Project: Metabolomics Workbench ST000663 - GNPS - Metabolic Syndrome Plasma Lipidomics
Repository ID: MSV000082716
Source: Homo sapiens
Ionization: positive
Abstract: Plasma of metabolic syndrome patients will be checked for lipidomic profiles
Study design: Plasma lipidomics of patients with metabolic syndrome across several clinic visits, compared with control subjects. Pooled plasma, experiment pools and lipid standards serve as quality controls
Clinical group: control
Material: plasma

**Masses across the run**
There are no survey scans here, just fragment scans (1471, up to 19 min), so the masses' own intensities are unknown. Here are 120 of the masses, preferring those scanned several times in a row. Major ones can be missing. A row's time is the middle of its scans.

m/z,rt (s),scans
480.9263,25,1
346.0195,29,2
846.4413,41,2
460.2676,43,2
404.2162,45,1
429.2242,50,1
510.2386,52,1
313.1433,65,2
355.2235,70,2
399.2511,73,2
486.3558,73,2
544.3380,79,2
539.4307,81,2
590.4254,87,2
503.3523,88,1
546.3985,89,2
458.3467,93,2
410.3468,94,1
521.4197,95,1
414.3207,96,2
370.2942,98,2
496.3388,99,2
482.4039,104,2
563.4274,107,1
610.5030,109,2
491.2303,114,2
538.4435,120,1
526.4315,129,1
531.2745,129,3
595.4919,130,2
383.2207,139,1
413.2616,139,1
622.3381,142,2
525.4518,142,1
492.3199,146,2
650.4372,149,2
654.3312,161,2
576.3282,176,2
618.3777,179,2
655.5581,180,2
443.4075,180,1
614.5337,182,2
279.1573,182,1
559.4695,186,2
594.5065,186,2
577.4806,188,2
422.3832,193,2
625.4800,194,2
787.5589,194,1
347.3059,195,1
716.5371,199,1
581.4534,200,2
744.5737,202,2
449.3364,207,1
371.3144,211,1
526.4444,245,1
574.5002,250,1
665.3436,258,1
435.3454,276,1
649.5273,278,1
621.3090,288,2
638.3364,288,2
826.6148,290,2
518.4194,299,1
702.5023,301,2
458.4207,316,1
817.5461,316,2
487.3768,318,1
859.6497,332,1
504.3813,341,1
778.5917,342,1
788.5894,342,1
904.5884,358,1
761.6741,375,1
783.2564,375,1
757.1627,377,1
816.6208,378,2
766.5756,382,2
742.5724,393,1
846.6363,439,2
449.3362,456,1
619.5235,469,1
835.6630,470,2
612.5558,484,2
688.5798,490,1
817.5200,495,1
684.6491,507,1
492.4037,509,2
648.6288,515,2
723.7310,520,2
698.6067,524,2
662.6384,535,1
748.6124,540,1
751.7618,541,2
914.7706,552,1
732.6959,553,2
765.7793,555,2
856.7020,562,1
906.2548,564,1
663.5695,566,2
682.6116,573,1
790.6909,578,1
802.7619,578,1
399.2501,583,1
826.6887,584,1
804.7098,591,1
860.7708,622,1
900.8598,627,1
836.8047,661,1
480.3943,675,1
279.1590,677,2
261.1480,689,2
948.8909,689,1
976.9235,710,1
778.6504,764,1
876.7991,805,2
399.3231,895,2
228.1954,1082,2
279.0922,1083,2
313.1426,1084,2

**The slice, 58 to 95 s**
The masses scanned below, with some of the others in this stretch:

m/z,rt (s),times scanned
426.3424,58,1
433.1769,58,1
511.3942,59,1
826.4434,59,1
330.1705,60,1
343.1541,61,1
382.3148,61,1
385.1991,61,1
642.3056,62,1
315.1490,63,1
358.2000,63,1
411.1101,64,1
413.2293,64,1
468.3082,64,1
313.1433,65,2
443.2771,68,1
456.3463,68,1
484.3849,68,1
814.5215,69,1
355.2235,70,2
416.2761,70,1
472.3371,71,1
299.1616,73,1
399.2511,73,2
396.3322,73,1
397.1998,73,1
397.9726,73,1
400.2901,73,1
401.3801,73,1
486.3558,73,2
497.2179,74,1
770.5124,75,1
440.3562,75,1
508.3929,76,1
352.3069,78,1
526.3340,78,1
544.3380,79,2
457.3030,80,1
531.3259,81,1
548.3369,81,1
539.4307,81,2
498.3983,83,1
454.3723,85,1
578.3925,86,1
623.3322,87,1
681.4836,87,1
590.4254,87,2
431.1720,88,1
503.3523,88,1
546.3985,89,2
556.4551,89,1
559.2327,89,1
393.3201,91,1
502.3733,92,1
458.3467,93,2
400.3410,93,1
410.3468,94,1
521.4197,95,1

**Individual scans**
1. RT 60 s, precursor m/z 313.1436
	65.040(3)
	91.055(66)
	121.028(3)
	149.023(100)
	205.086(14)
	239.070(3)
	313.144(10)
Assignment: Benzyl butyl phthalate, CCCCOC(=O)c1ccccc1C(=O)OCc1ccccc1 or a close isomer (C19H20O4, [M+H]+). Likely class: Benzene and substituted derivatives.
Candidates for C19H20O4 [M+H]+, with the chance of each:
  Benzyl butyl phthalate, CCCCOC(=O)c1ccccc1C(=O)OCc1ccccc1 (0.42)
  none of these (0.58)
Peaks:
  m/z 149.023 C8H5O3+
  m/z 205.086 C12H13O3+
  m/z 313.144 C19H21O4+ precursor

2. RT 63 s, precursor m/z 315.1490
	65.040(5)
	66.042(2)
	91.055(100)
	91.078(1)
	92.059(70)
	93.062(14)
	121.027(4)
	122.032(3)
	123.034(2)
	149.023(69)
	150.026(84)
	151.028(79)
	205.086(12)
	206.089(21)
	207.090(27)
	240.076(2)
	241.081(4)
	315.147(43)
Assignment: Best ion formula, uncertain: C19H21O4+. The selected precursor is its M+2 isotope peak.

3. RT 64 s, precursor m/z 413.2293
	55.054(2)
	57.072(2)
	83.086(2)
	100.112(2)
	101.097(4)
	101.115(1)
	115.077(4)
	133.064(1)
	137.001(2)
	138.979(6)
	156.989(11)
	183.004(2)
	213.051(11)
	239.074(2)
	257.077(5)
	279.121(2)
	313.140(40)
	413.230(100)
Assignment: Likely formula C18H37O8P ([M+H]+, ion C18H38O8P+).
Candidates for C18H37O8P [M+H]+, with the chance of each:
  CCCCOCCOP(=O)(OCCOCCCC)OCC(=O)OCCCC (in silico) (0.17)
  none of these (0.83)
Peaks:
  m/z 55.054 C4H7+
  m/z 83.086 C6H11+
  m/z 101.097 C6H13O+
  m/z 137.001 C3H6O4P+
  m/z 138.979 C2H4O5P+
  m/z 156.989 C2H6O6P+
  m/z 257.077 C8H18O7P+
  m/z 313.140 C12H26O7P+
  m/z 413.230 C18H38O8P+ precursor

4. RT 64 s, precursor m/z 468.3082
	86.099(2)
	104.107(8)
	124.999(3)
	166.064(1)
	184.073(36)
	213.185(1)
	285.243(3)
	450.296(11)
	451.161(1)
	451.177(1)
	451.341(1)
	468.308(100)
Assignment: Fragments are those of a lysophosphatidylcholine. Mass fits LPC 14:0, C22H46NO7P, as [M+H]+.
Peaks:
  m/z 104.107 C5H14NO+
  m/z 124.999 C2H6O4P+
  m/z 184.073 C5H15NO4P+
  m/z 285.243 C17H33O3+
  m/z 450.296 C22H45NO6P+ loss of H2O
  m/z 468.308 C22H47NO7P+ precursor

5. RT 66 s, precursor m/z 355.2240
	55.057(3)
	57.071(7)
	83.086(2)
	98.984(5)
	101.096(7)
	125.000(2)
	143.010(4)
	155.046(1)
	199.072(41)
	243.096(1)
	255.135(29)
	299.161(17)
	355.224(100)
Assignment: Likely formula C16H35O6P ([M+H]+, ion C16H36O6P+).
Candidates for C16H35O6P [M+H]+, with the chance of each:
  CCCCOCCOP(=O)(OCCCC)OCCOCCCC (in silico) (0.21)
  none of these (0.79)
Peaks:
  m/z 83.086 C6H11+
  m/z 98.984 H4O4P+
  m/z 101.096 C6H13O+
  m/z 125.000 C2H6O4P+
  m/z 143.010 C2H8O5P+
  m/z 199.072 C6H16O5P+
  m/z 255.135 C10H24O5P+
  m/z 299.161 C12H28O6P+ loss of C4H8
  m/z 355.224 C16H36O6P+ precursor

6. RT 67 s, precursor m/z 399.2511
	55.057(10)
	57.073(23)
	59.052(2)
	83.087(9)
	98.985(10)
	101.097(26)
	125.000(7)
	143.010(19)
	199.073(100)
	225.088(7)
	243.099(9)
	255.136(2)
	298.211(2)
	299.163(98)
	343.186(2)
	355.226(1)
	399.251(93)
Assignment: Putatively Tri(butoxyethyl)phosphate (C18H39O7P, [M+H]+): CCCCOCCOP(=O)(OCCOCCCC)OCCOCCCC. (Organic acids and derivatives > Organic phosphoric acids and derivatives).
Peaks:
  m/z 98.985 H4O4P+
  m/z 125.000 C2H6O4P+
  m/z 143.010 C2H8O5P+
  m/z 199.073 C6H16O5P+
  m/z 225.088 C8H18O5P+
  m/z 243.099 C8H20O6P+
  m/z 255.136 C10H24O5P+
  m/z 299.163 C12H28O6P+
  m/z 399.251 C18H40O7P+ precursor

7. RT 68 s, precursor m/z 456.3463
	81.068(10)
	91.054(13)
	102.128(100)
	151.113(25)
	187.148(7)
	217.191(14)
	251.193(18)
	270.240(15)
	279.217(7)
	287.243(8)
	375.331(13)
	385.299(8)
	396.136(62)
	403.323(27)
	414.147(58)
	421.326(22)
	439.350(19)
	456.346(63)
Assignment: Best ion formula, uncertain: C29H46NO3+.

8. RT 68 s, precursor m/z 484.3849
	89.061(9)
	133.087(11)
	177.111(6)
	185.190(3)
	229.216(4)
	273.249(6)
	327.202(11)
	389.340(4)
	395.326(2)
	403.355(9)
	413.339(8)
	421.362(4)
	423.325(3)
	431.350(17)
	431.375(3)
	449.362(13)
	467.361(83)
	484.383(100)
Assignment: Best ion formula, uncertain: C24H54NO8+.

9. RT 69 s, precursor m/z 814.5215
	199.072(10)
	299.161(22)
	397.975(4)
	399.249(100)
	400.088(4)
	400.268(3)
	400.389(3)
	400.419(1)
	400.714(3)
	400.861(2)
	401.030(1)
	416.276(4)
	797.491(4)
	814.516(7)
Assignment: Appears at about the same time as scan 6, and the two masses fit one molecule, C18H39O7P, as [M+H]+ there and [2M+NH4]+ here. [2M+NH4]+ of C18H39O7P; best candidate, uncertain: Tri(butoxyethyl)phosphate, CCCCOCCOP(=O)(OCCOCCCC)OCCOCCCC. This ion alone may not settle the call.
Peaks:
  m/z 199.072 C6H16O5P+
  m/z 299.161 C12H28O6P+
  m/z 399.249 C18H40O7P+
  m/z 416.276 C18H43NO7P+
  m/z 814.516 C36H82NO14P2+ precursor

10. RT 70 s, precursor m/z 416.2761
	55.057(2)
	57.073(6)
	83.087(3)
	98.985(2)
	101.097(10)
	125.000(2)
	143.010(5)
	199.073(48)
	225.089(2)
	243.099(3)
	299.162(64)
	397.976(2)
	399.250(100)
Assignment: Elutes with scan 6, and together they fit one molecule, C18H39O7P, as [M+H]+ there and [M+NH4]+ here. Likely Tri(butoxyethyl)phosphate, CCCCOCCOP(=O)(OCCOCCCC)OCCOCCCC (C18H39O7P, [M+NH4]+). Likely class: Organic phosphoric acids and derivatives.
Candidates for C18H39O7P [M+NH4]+, with the chance of each:
  Tri(butoxyethyl)phosphate, CCCCOCCOP(=O)(OCCOCCCC)OCCOCCCC (0.79)
  tris[2-(2-methylpropoxy)ethyl] phosphate, CC(C)COCCOP(=O)(OCCOCC(C)C)OCCOCC(C)C (0.08)
  none of these (0.13)
Peaks:
  m/z 101.097 C6H13O+
  m/z 143.010 C2H8O5P+
  m/z 199.073 C6H16O5P+
  m/z 299.162 C12H28O6P+
  m/z 399.250 C18H40O7P+ loss of NH3

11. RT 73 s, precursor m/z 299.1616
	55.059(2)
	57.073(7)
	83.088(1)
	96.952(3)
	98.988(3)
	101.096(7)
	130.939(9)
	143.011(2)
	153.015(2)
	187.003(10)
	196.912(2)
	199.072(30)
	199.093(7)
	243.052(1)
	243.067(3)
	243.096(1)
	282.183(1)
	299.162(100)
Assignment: Best ion formula, uncertain: C12H28O6P+. Possibly formed in the source.

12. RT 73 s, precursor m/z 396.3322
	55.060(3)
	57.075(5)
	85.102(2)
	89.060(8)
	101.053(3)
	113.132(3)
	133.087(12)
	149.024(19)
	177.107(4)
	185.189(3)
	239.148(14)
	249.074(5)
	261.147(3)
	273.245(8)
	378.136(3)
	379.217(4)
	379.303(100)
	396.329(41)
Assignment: Likely formula C20H42O6 ([M+NH4]+, ion C20H46NO6+). Likely class: Organooxygen compounds.
Candidates for C20H42O6 [M+NH4]+, with the chance of each:
  2-[2-[2-[2-(2-decoxyethoxy)ethoxy]ethoxy]ethoxy]ethanol, CCCCCCCCCCOCCOCCOCCOCCOCCO (0.38)
  CCCCCCC(C)CCOCCOCCOCCOCCOCCO (0.10)
  none of these (0.52)
Peaks:
  m/z 89.060 C4H9O2+
  m/z 133.087 C6H13O3+
  m/z 239.148 C10H23O6+
  m/z 379.303 C20H43O6+ loss of NH3
  m/z 396.329 C20H46NO6+ precursor

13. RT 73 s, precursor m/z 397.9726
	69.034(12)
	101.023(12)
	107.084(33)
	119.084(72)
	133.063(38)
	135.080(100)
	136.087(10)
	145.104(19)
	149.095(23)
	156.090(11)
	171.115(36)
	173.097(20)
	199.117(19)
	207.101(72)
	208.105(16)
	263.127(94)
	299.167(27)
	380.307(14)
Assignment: Small ions: 101.023 C4H5O3+, 69.034 C4H5O+.

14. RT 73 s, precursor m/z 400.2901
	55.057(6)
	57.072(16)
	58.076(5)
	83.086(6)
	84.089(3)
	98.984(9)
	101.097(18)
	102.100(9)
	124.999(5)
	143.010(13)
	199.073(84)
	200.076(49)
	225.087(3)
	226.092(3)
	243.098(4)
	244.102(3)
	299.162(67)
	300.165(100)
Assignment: Small ions: 101.097 C6H13O+, 83.086 C6H11+.

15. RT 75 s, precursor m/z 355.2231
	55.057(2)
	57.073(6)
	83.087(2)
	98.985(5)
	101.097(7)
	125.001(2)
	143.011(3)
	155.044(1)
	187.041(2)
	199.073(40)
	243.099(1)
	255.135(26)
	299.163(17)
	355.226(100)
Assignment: Likely formula C16H35O6P ([M+H]+, ion C16H36O6P+).
Candidates for C16H35O6P [M+H]+, with the chance of each:
  CCCCOCCOP(=O)(OCCCC)OCCOCCCC (in silico) (0.21)
  none of these (0.79)
Peaks:
  m/z 98.985 H4O4P+
  m/z 101.097 C6H13O+
  m/z 143.011 C2H8O5P+
  m/z 199.073 C6H16O5P+
  m/z 255.135 C10H24O5P+
  m/z 299.163 C12H28O6P+ loss of C4H8
  m/z 355.226 C16H36O6P+ precursor

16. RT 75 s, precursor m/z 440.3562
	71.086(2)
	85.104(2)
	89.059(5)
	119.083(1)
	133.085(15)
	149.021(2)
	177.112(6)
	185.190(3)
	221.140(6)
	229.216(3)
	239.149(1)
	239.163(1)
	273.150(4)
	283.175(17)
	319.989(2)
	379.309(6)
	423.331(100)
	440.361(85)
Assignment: Mass differences fit NH3 to 423.331. Small ions: 89.059 C4H9O2+.

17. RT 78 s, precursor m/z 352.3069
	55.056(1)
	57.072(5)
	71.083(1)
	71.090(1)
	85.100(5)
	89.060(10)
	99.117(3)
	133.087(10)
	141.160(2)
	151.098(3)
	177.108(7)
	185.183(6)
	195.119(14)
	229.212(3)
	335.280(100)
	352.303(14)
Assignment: Mass differences fit NH3 to 335.280. Small ions: 133.087 C6H13O3+, 89.060 C4H9O2+.

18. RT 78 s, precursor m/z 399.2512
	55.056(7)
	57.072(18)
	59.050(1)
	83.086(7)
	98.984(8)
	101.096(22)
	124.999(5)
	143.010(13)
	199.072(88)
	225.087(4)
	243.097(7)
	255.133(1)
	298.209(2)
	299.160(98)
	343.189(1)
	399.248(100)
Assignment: Putatively Tri(butoxyethyl)phosphate (C18H39O7P, [M+H]+): CCCCOCCOP(=O)(OCCOCCCC)OCCOCCCC. Compound class: Organic acids and derivatives > Organic phosphoric acids and derivatives.
Peaks:
  m/z 83.086 C6H11+
  m/z 98.984 H4O4P+
  m/z 101.096 C6H13O+
  m/z 143.010 C2H8O5P+
  m/z 225.087 C8H18O5P+
  m/z 299.160 C12H28O6P+
  m/z 399.248 C18H40O7P+ precursor

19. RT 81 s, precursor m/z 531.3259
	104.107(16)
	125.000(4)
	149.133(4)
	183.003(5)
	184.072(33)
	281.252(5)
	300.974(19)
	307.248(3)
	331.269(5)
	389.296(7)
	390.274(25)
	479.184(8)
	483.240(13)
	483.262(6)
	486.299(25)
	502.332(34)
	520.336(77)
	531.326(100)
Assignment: Small ions: 149.133 C11H17+, 104.107 C5H14NO+.

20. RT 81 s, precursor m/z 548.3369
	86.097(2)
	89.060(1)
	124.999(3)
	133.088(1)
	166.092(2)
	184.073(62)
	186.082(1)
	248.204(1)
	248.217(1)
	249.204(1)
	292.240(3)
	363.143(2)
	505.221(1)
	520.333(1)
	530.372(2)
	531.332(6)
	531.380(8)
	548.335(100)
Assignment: Best ion formula, uncertain: C27H51NO8P+. A better scan would help confirm this.
Peaks:
  m/z 124.999 C2H6O4P+
  m/z 184.073 C5H15NO4P+
  m/z 531.332 C27H50NO7P+•
  m/z 548.335 C27H51NO8P+ precursor

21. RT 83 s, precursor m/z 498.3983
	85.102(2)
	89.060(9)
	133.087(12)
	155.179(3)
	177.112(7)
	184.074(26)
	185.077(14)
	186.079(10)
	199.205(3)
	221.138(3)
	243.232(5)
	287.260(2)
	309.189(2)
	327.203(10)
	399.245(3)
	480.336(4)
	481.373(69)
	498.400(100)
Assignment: Mass differences fit NH3 to 481.373. Small ions: 133.087 C6H13O3+, 89.060 C4H9O2+.

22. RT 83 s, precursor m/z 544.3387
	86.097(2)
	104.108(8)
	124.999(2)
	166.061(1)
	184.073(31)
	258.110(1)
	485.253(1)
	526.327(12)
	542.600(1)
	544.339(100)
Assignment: LPC 20:4, C28H50NO7P, [M+H]+; lysophosphatidylcholine by its class-specific fragments.
Peaks:
  m/z 104.108 C5H14NO+
  m/z 124.999 C2H6O4P+
  m/z 184.073 C5H15NO4P+
  m/z 526.327 C28H49NO6P+ loss of H2O
  m/z 544.339 C28H51NO7P+ precursor

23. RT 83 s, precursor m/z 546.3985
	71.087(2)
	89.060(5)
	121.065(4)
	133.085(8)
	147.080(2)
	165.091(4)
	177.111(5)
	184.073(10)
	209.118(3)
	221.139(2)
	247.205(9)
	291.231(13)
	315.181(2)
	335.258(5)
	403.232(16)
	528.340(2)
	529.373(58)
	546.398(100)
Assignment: Likely formula C29H52O8 ([M+NH4]+, ion C29H56NO8+). Likely class: Benzene and substituted derivatives.
Candidates for C29H52O8 [M+NH4]+, with the chance of each:
  CCCCCCC(C)(C)c1ccc(OCCOCCOCCOCCOCCOCCOCCO)cc1 (0.31)
  CCCCCCCCCc1ccc(OCCOCCOCCOCCOCCOCCOCCO)cc1 (0.15)
  CCC(C)CCC(CC)c1ccc(OCCOCCOCCOCCOCCOCCOCCO)cc1 (0.05)
  CC(C)CCCCCCc1ccc(OCCOCCOCCOCCOCCOCCOCCO)cc1 (0.04)
  none of these (0.45)
Peaks:
  m/z 121.065 C8H9O+
  m/z 165.091 C10H13O2+
  m/z 209.118 C12H17O3+
  m/z 247.205 C17H27O+
  m/z 291.231 C19H31O2+
  m/z 403.232 C20H35O8+
  m/z 529.373 C29H53O8+ loss of NH3
  m/z 546.398 C29H56NO8+ precursor

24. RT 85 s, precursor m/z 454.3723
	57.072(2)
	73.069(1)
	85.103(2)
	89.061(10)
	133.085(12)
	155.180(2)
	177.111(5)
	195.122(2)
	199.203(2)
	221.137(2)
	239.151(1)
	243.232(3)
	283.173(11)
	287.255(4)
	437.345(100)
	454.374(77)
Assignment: Likely formula C23H48O7 ([M+NH4]+, ion C23H52NO7+). Likely class: Organooxygen compounds.
Candidates for C23H48O7 [M+NH4]+, with the chance of each:
  CCCCCCCCCCCOCCOCCOCCOCCOCCOCCO (0.39)
  CCCCCCCCCC(C)OCCOCCOCCOCCOCCOCCO (in silico) (0.03)
  none of these (0.58)
Peaks:
  m/z 133.085 C6H13O3+
  m/z 283.173 C12H27O7+
  m/z 437.345 C23H49O7+ loss of NH3
  m/z 454.374 C23H52NO7+ precursor

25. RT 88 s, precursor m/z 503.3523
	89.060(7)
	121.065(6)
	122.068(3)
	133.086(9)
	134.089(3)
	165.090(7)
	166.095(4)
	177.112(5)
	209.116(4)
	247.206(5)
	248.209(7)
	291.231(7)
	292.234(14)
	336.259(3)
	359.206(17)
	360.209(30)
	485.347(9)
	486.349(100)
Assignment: Small ions: 133.086 C6H13O3+, 121.065 C8H9O+, 89.060 C4H9O2+.

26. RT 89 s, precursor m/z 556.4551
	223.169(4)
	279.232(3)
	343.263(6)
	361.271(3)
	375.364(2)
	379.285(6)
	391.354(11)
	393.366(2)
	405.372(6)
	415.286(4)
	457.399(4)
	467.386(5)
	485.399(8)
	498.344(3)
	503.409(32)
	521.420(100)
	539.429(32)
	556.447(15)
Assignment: Best ion formula, uncertain: C32H62NO6+.
Candidates for C32H58O6 [M+NH4]+, with the chance of each:
  13,20-dioxodotriacontanedioic acid, O=C(O)CCCCCCCCCCCC(=O)CCCCCCC(=O)CCCCCCCCCCCC(=O)O (0.34)
  none of these (0.66)
Peaks:
  m/z 405.372 C27H49O2+
  m/z 467.386 C32H51O2+
  m/z 485.399 C32H53O3+
  m/z 503.409 C32H55O4+ loss of 2 H2O + NH3
  m/z 521.420 C32H57O5+ loss of H2O + NH3
  m/z 539.429 C32H59O6+ loss of NH3

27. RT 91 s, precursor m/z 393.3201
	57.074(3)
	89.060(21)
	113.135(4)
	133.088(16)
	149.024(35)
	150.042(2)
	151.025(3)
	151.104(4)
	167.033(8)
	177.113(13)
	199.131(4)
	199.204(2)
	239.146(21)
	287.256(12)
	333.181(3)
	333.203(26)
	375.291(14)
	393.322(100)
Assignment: Best ion formula, uncertain: C21H45O6+.

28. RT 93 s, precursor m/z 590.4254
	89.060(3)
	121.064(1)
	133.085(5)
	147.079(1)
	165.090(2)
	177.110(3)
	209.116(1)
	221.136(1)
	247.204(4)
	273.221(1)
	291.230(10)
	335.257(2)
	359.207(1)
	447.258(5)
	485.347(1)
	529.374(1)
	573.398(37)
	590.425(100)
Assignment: Likely formula C31H56O9 ([M+NH4]+, ion C31H60NO9+). Likely class: Phenol ethers.
Candidates for C31H56O9 [M+NH4]+, with the chance of each:
  CCCCCCCCCc1ccc(OCCOCCOCCOCCOCCOCCOCCOCCO)cc1 (0.43)
  CCCCCCC(C)(C)c1ccc(OCCOCCOCCOCCOCCOCCOCCOCCO)cc1 (0.11)
  CCCCC(CCCC)c1ccc(OCCOCCOCCOCCOCCOCCOCCOCCO)cc1 (0.04)
  CCC(C)CCC(CC)c1ccc(OCCOCCOCCOCCOCCOCCOCCOCCO)cc1 (0.04)
  none of these (0.38)
Peaks:
  m/z 165.090 C10H13O2+
  m/z 247.204 C17H27O+
  m/z 291.230 C19H31O2+
  m/z 447.258 C22H39O9+
  m/z 573.398 C31H57O9+ loss of NH3
  m/z 590.425 C31H60NO9+ precursor

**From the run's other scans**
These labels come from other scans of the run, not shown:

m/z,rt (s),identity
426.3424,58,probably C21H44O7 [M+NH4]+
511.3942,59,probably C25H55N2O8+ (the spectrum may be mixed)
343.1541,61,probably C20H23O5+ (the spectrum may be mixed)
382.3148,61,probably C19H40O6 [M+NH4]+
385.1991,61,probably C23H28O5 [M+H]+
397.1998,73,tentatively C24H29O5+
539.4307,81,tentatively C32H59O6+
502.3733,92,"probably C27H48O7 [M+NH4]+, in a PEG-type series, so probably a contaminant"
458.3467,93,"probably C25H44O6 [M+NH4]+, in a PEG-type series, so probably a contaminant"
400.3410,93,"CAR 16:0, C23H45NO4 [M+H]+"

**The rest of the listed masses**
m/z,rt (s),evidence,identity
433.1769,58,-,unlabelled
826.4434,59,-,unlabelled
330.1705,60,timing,"probably [M+NH4]+ of the molecule that gives 313.1433 (Benzyl butyl phthalate or an isomer), usually a lab contaminant"
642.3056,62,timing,"probably [2M+NH4]+ of the molecule that gives 313.1433 (Benzyl butyl phthalate or an isomer), usually a lab contaminant"
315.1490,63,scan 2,perhaps an isotope peak of C19H21O4+
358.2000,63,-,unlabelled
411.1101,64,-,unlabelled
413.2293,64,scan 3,probably C18H37O8P [M+H]+
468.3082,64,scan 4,"LPC 14:0, C22H46NO7P [M+H]+"
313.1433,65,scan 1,"Benzyl butyl phthalate or an isomer, C19H20O4 [M+H]+, usually a lab contaminant"
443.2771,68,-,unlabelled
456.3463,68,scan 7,tentatively C29H46NO3+
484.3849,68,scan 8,tentatively C24H54NO8+
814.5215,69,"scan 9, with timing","probably [2M+NH4]+ of the molecule that gives 399.2511 (putatively Tri(butoxyethyl)phosphate), usually a lab contaminant"
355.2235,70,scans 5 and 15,probably C16H35O6P [M+H]+
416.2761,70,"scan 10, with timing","probably [M+NH4]+ of the molecule that gives 399.2511 (putatively Tri(butoxyethyl)phosphate), usually a lab contaminant"
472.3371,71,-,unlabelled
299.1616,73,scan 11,tentatively C12H28O6P+
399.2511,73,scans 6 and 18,"putatively Tri(butoxyethyl)phosphate, C18H39O7P [M+H]+, usually a lab contaminant"
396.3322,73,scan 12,probably C20H42O6 [M+NH4]+
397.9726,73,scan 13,unlabelled
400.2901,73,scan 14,unlabelled
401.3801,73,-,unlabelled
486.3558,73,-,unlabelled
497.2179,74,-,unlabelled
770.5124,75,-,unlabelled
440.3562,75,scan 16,unlabelled
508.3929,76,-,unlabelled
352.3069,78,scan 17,unlabelled
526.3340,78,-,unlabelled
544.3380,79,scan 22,"LPC 20:4, C28H50NO7P [M+H]+"
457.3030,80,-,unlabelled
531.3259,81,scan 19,unlabelled
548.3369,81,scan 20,tentatively C27H51NO8P+
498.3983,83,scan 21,unlabelled
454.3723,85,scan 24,probably C23H48O7 [M+NH4]+
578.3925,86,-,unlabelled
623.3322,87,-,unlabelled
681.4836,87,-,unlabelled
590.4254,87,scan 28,"probably C31H56O9 [M+NH4]+, in a PEG-type series, so probably a contaminant"
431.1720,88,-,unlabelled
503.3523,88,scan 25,unlabelled
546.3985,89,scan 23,"probably C29H52O8 [M+NH4]+, in a PEG-type series, so probably a contaminant"
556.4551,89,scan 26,tentatively C32H62NO6+
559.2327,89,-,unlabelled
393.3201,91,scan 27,tentatively C21H45O6+
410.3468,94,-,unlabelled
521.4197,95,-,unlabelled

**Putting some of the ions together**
- At 65 s, 3 masses probably come from one molecule, Benzyl butyl phthalate or an isomer (C19H20O4), usually a lab contaminant: 313.1433 [M+H]+, 330.1705 [M+NH4]+ and 642.3056 [2M+NH4]+.
- At 73 s, 3 masses probably come from one molecule, putatively Tri(butoxyethyl)phosphate (C18H39O7P), usually a lab contaminant: 399.2511 [M+H]+, 416.2761 [M+NH4]+ and 814.5215 [2M+NH4]+.